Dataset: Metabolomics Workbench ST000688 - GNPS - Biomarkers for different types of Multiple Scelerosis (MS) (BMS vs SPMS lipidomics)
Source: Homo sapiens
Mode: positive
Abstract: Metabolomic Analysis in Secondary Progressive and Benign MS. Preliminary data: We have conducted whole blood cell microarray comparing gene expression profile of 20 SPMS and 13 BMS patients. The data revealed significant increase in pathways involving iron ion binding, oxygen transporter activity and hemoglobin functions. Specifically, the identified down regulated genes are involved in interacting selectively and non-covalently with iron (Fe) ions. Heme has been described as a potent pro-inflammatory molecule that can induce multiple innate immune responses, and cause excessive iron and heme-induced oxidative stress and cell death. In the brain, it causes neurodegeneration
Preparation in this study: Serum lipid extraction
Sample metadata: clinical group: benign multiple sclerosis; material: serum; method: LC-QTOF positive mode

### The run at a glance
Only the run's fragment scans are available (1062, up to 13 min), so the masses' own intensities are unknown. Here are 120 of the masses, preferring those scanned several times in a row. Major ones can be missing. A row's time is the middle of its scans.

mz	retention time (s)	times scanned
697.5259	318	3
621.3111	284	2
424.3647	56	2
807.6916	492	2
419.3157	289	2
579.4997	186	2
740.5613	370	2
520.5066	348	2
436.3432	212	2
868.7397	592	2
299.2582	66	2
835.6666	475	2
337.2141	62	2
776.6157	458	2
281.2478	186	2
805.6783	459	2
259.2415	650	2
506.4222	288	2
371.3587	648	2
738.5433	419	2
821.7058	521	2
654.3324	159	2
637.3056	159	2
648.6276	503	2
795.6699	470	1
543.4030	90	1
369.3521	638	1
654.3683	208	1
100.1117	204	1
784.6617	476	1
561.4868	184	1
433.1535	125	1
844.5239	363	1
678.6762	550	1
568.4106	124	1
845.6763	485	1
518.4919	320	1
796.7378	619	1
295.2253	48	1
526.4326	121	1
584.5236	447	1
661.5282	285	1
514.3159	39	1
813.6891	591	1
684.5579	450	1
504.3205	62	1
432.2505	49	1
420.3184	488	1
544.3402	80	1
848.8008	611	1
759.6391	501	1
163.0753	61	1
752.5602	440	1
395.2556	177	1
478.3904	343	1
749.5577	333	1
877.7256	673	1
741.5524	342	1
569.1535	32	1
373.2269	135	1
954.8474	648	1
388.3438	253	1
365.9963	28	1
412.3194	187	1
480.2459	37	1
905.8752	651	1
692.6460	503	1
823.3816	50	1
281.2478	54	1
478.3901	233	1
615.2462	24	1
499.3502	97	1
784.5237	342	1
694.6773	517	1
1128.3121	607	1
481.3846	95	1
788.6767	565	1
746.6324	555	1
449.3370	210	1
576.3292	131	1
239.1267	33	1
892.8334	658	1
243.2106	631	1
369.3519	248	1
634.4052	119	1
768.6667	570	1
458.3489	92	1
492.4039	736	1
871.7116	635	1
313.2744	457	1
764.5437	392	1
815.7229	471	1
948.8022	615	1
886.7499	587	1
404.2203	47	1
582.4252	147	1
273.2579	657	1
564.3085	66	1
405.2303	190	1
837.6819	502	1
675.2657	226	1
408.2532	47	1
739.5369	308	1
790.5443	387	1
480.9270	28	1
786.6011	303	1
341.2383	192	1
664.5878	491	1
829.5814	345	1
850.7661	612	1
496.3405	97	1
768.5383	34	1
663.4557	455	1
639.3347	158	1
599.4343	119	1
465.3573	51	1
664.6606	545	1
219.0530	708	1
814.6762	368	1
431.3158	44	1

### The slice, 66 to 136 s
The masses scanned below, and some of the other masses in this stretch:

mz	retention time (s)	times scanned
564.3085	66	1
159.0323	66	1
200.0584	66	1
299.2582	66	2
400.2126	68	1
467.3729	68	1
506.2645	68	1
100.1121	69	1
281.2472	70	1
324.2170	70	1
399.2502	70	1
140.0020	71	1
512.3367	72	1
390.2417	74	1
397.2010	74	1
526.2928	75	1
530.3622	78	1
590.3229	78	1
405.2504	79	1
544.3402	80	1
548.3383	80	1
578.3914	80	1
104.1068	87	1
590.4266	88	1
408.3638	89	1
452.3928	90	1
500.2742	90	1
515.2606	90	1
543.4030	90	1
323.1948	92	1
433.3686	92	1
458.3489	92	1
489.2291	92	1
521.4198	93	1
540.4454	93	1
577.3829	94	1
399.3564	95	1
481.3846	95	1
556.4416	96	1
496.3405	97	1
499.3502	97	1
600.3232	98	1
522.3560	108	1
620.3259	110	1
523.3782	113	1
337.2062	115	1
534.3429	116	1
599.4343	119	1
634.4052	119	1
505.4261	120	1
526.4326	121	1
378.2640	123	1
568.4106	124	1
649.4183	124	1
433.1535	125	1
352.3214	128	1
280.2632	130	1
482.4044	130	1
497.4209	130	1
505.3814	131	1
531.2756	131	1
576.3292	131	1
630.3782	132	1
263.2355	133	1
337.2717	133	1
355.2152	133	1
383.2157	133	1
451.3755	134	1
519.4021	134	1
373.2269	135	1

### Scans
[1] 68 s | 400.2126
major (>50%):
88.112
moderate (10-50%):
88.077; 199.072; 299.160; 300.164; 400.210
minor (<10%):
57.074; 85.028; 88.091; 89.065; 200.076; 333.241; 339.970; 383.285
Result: Best ion formula, uncertain: C23H30NO5+. A better scan would help confirm this.
Assigned peaks: m/z 85.028 C4H5O2+; m/z 400.210 precursor

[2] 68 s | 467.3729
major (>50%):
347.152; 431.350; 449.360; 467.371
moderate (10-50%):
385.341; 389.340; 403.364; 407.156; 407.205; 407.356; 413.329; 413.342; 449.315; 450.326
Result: Likely formula C28H50O5 ([M+H]+, ion C28H51O5+).

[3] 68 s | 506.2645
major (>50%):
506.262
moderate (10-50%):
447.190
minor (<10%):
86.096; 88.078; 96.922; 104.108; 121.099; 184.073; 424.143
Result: Probably LPC 14:0, C22H46NO7P, as [M+K]+.
Assigned peaks: m/z 86.096 C5H12N+; m/z 447.190 C19H37KO7P+ (C3H9N lost); m/z 506.262 precursor

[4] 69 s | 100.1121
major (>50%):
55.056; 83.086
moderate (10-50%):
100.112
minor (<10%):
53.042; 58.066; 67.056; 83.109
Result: Ion formula C6H14N+; adduct and structure open. A better scan would help confirm this.

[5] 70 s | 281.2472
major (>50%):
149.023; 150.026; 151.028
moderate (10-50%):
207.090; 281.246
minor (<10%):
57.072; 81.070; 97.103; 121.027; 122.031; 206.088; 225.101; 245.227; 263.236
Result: Best ion formula, uncertain: C18H33O2+. This ion alone may not settle the call. Some main peaks are unassigned, so the spectrum may be mixed.

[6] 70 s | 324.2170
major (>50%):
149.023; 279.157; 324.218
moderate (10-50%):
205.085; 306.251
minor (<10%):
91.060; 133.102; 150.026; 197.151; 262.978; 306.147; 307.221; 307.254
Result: Precursor loses C2H7N to 279.157. Candidate ion formulas, none certain: C18H30NO4+, score 0.57. Under C18H30NO4+: fragment formulas: 279.157 C16H23O4+, 149.023 C8H5O3+.

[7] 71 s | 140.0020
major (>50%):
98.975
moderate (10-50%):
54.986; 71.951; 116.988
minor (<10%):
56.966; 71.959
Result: Likely inorganic or metal-containing ion.

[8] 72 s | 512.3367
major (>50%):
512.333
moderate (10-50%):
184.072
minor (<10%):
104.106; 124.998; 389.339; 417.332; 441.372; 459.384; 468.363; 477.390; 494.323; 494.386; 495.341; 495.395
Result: Best ion formula, uncertain: C24H51NO8P+. Class: Glycerophospholipids.
Assigned peaks: m/z 104.106 C5H14NO+; m/z 184.072 C5H15NO4P+; m/z 494.323 C24H49NO7P+ (H2O lost); m/z 512.333 precursor

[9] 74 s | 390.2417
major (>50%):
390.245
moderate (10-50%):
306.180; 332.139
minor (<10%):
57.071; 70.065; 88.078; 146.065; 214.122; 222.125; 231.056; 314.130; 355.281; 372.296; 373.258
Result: Low-mass fragments fit 70.065 C4H8N+.

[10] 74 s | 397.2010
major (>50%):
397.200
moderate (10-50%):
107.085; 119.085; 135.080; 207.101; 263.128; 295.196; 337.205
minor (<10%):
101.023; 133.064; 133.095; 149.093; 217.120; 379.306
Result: Best ion formula, uncertain: C24H29O5+.
Possible structures for C24H30O6 [M+H-H2O]+ (probability): Dimethyldibenzylidene sorbitol, Cc1ccc(C2OC3COC(c4ccc(C)c(C)c4)OC3C(C(O)CO)O2)cc1C 0.10; Cc1cc(C)cc(C2OC3COC(c4cc(C)cc(C)c4)OC3C(C(O)CO)O2)c1 0.03; not listed 0.87
Assigned peaks: m/z 101.023 C4H5O3+; m/z 107.085 C8H11+; m/z 119.085 C9H11+; m/z 133.064 C9H9O+; m/z 135.080 C9H11O+; m/z 207.101 C12H15O3+ (C12H14O2 lost); m/z 263.128 C15H19O4+ (C9H10O lost); m/z 397.200 precursor

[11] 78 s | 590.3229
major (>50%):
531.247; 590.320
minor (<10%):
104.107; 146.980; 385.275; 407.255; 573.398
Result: Probably LPC 22:6, C30H50NO7P, as [M+Na]+.
Assigned peaks: m/z 104.107 C5H14NO+; m/z 531.247 C27H41NaO7P+ (C3H9N lost); m/z 590.320 precursor

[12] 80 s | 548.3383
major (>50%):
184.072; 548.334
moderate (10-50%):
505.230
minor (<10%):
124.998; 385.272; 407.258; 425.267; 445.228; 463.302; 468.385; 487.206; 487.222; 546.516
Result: Best ion formula, uncertain: C27H51NO8P+.
Assigned peaks: m/z 184.072 C5H15NO4P+; m/z 425.267 C20H42O7P+ (C7H9NO lost); m/z 548.334 precursor

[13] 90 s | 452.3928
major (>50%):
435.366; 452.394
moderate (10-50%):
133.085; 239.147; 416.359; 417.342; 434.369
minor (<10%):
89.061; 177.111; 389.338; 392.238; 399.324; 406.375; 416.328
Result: [M+NH4]+ of C24H50O6; a weak lead is CCCCCCCCCCCCCCOCCOCCOCCOCCOCCO or something close to it.
Possible structures for C24H50O6 [M+NH4]+ (probability): CCCCCCCCCCCCCCOCCOCCOCCOCCOCCO 0.36; not listed 0.64
Assigned peaks: m/z 239.147 C10H23O6+; m/z 435.366 C24H51O6+ (NH3 lost); m/z 452.394 precursor

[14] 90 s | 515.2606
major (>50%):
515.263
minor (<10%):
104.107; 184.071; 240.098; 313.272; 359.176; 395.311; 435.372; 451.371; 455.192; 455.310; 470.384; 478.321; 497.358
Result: Low-mass fragments fit 104.107 C5H14NO+.

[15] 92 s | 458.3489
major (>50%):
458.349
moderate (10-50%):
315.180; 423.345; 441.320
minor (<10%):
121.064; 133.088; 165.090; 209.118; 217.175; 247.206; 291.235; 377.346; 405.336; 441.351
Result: Likely formula C25H44O6 ([M+NH4]+, ion C25H48NO6+). Class: Benzene and substituted derivatives.
Possible structures for C25H44O6 [M+NH4]+ (probability): CCCCCCC(C)(C)c1ccc(OCCOCCOCCOCCOCCO)cc1 0.50; CCCCCCCCCc1ccc(OCCOCCOCCOCCOCCO)cc1 0.06; CCC(C)CCC(CC)c1ccc(OCCOCCOCCOCCOCCO)cc1 0.04; CCCCCC(C)(CC)c1ccc(OCCOCCOCCOCCOCCO)cc1 0.04; not listed 0.36
Assigned peaks: m/z 121.064 C8H9O+; m/z 165.090 C10H13O2+; m/z 209.118 C15H15N+•; m/z 247.206 C17H27O+; m/z 315.180 C16H27O6+ (C9H21N lost); m/z 441.320 C25H45O6+ (NH3 lost); m/z 458.349 precursor

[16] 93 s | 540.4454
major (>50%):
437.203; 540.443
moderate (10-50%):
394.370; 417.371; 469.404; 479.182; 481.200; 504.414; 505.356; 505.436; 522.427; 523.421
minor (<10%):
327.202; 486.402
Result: No annotation.

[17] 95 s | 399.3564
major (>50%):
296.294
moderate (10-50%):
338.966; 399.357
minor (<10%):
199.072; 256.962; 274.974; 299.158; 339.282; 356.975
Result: [M+H]+ of C23H46N2O3; probably pendecamaine, CCCCCCCCCCCCCCCC(=O)NCCC[N+](C)(C)CC(=O)[O-] or a near isomer. Class: Carboxylic acids and derivatives.
Assigned peaks: m/z 296.294 C19H38NO+ (C4H9NO2 lost); m/z 399.357 precursor

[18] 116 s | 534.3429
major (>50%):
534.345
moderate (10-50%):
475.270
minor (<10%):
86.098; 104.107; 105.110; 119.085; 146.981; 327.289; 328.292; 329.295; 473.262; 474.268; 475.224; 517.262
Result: Precursor loses C3H9N to 475.270. Low-mass fragments fit 119.085 C9H11+, 104.107 C5H14NO+.

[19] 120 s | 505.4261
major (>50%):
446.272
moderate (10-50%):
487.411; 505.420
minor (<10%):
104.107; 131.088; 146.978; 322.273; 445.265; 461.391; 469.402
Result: Best ion formula, uncertain: C32H57O4+. A better scan would help confirm this.

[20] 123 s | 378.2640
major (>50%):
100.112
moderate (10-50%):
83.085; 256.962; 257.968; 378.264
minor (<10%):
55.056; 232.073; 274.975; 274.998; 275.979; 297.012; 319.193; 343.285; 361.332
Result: Likely formula C22H35NO4 ([M+H]+, ion C22H36NO4+). Class: Benzene and substituted derivatives.
Assigned peaks: m/z 83.085 C6H11+; m/z 100.112 C6H14N+; m/z 378.264 precursor

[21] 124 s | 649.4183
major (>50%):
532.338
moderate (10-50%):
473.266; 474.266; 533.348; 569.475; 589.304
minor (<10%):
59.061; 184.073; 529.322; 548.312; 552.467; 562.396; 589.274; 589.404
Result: Low-mass fragments fit 59.061 C2H7N2+.

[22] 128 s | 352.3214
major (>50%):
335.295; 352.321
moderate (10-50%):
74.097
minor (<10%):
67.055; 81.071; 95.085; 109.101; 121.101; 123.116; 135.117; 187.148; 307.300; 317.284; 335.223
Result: Ion formula C22H42NO2+; adduct and structure open.
Assigned peaks: m/z 74.097 C4H12N+; m/z 95.085 C7H11+; m/z 109.101 C8H13+; m/z 121.101 C9H13+; m/z 123.116 C9H15+; m/z 135.117 C10H15+; m/z 187.148 C14H19+; m/z 307.300 C21H39O+ (CH3NO lost); m/z 317.284 C22H37O+ (H2O + NH3 lost); m/z 335.295 C22H39O2+ (NH3 lost); m/z 352.321 precursor

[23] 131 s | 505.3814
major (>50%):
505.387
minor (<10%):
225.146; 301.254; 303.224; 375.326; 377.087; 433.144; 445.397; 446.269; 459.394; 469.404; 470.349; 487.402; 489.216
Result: Precursor loses HCl to 469.404.

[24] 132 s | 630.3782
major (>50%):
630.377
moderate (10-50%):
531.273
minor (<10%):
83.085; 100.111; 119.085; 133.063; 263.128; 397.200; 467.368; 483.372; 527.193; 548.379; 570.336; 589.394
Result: Low-mass fragments fit 119.085 C9H11+, 100.111 C6H14N+, 83.085 C6H11+.

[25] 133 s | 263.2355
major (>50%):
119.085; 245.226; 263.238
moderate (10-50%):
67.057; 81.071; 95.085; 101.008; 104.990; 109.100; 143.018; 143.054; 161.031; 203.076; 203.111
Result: Best ion formula, uncertain: C18H31O+.

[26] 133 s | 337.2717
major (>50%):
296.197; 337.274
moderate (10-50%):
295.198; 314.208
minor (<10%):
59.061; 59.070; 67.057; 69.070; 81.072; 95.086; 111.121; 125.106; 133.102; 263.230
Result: Best ion formula, uncertain: C21H37O3+. A better scan would help confirm this.

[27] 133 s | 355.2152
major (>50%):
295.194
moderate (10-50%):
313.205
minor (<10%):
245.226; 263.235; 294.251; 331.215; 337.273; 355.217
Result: Precursor loses C2H2O to 313.205, C2H4O2 to 295.194.

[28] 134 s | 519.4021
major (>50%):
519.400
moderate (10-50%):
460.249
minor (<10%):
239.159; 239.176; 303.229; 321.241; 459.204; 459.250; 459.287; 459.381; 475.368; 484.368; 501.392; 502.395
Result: Precursor loses H2O to 501.392, C2H4O2 to 459.381.

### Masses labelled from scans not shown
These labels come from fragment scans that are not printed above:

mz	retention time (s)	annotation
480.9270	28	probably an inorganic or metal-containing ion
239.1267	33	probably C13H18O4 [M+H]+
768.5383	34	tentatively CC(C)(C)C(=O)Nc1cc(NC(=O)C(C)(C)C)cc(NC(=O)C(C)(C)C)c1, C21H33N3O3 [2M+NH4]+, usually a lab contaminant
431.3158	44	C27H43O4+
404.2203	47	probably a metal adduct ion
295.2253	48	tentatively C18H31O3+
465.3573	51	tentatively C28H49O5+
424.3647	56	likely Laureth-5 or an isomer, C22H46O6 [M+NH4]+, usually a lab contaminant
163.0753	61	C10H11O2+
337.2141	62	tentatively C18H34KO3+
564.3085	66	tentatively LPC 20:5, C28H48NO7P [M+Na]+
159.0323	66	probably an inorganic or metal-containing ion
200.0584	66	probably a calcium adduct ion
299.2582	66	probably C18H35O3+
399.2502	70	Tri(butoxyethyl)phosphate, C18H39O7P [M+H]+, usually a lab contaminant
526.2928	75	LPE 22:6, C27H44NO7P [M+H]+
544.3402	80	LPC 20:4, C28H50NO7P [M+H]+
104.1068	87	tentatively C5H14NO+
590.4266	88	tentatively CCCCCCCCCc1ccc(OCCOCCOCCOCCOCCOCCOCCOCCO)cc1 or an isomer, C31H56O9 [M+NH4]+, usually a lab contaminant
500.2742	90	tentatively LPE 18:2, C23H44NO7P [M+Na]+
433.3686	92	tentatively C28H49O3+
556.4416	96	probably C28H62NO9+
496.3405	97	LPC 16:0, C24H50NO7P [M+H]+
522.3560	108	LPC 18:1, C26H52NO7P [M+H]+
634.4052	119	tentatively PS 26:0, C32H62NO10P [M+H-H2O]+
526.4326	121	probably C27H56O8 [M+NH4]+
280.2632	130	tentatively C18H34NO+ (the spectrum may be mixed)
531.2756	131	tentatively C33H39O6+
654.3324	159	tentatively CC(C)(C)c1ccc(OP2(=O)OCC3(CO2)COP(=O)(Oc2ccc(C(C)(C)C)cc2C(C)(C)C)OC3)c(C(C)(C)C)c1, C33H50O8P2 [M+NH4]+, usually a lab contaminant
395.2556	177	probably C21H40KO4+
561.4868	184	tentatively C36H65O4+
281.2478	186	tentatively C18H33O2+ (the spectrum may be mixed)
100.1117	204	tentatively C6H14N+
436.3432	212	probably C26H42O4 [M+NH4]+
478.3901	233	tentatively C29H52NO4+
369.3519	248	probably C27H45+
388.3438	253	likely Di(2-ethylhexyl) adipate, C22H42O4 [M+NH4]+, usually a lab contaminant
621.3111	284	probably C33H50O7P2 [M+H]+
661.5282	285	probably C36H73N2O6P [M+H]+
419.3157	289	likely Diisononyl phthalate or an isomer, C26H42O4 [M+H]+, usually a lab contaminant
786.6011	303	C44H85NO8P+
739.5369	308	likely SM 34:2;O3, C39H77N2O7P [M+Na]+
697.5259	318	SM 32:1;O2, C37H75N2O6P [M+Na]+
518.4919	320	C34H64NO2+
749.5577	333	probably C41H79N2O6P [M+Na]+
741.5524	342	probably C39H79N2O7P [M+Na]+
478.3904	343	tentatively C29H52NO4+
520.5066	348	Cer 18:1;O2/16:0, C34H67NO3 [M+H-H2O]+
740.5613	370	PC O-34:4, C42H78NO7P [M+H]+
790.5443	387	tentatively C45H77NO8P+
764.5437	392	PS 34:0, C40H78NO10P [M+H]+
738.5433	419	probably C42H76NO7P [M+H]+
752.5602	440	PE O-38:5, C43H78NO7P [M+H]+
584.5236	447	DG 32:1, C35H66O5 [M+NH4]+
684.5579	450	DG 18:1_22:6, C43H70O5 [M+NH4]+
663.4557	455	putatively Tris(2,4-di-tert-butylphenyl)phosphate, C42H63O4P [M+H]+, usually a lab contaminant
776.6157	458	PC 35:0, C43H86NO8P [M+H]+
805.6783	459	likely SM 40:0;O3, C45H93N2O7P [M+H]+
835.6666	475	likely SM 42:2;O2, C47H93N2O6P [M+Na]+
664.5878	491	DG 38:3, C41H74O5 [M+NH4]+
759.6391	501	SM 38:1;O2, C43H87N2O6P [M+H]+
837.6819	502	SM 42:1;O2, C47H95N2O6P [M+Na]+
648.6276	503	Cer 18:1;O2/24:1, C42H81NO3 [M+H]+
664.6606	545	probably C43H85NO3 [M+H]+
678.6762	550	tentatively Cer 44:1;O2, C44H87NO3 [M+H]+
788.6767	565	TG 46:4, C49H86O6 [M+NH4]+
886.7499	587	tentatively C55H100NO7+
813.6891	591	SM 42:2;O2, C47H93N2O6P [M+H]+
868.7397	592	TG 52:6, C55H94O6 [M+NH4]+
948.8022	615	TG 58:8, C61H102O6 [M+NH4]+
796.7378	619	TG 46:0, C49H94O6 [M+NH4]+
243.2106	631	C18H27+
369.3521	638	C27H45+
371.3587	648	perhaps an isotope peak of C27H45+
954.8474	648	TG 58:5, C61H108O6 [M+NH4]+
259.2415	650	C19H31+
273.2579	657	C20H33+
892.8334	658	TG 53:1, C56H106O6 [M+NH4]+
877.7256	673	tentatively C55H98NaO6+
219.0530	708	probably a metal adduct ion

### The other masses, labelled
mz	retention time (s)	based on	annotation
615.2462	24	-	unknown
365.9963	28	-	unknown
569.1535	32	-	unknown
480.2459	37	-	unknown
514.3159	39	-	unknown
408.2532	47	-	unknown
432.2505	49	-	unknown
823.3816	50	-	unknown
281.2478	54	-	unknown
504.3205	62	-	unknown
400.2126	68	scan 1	tentatively C23H30NO5+
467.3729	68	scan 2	probably C28H50O5 [M+H]+
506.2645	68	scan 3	likely LPC 14:0, C22H46NO7P [M+K]+
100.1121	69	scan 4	probably C6H14N+
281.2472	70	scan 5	tentatively C18H33O2+ (the spectrum may be mixed)
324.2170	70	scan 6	unknown
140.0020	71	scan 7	probably an inorganic or metal-containing ion
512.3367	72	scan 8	tentatively C24H51NO8P+
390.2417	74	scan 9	unknown
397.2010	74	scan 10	tentatively C24H29O5+
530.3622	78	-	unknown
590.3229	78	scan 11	likely LPC 22:6, C30H50NO7P [M+Na]+
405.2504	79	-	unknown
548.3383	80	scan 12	tentatively C27H51NO8P+
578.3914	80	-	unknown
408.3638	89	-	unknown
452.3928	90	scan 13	tentatively CCCCCCCCCCCCCCOCCOCCOCCOCCOCCO or an isomer, C24H50O6 [M+NH4]+, usually a lab contaminant
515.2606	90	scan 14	unknown
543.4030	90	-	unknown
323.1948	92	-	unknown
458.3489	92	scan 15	probably C25H44O6 [M+NH4]+
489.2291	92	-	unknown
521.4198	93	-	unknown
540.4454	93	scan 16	unknown
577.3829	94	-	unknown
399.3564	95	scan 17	likely pendecamaine or an isomer, C23H46N2O3 [M+H]+, usually a lab contaminant
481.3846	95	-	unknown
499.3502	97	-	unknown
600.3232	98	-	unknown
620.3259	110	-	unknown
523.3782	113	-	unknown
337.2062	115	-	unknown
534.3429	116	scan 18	unknown
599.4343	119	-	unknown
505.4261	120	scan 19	tentatively C32H57O4+
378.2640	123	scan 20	probably C22H35NO4 [M+H]+
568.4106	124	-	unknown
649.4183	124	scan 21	unknown
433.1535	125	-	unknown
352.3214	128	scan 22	C22H42NO2+
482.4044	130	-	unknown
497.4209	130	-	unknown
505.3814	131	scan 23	unknown
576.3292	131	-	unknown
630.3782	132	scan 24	unknown
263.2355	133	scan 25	tentatively C18H31O+
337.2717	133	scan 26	tentatively C21H37O3+
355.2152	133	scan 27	unknown
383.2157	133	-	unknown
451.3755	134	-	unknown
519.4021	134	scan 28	unknown
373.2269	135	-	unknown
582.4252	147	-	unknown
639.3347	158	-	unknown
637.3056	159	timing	probably [M+H]+ of the molecule that gives 654.3324 (C33H50O8P2), usually a lab contaminant
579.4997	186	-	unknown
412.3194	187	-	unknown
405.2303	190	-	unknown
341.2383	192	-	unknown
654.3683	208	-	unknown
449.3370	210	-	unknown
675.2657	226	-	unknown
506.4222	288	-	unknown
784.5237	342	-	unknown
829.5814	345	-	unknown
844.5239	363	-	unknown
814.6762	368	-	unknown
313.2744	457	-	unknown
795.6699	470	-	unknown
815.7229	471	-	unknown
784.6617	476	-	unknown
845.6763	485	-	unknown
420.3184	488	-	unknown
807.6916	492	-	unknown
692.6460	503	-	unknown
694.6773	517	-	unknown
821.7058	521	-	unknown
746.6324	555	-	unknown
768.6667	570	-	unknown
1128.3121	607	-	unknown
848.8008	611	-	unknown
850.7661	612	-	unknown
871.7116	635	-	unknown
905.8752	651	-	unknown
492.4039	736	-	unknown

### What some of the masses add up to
- At 159 s, 2 masses probably come from one molecule, tentatively CC(C)(C)c1ccc(OP2(=O)OCC3(CO2)COP(=O)(Oc2ccc(C(C)(C)C)cc2C(C)(C)C)OC3)c(C(C)(C)C)c1 (C33H50O8P2), usually a lab contaminant: 654.3324 [M+NH4]+ and 637.3056 [M+H]+.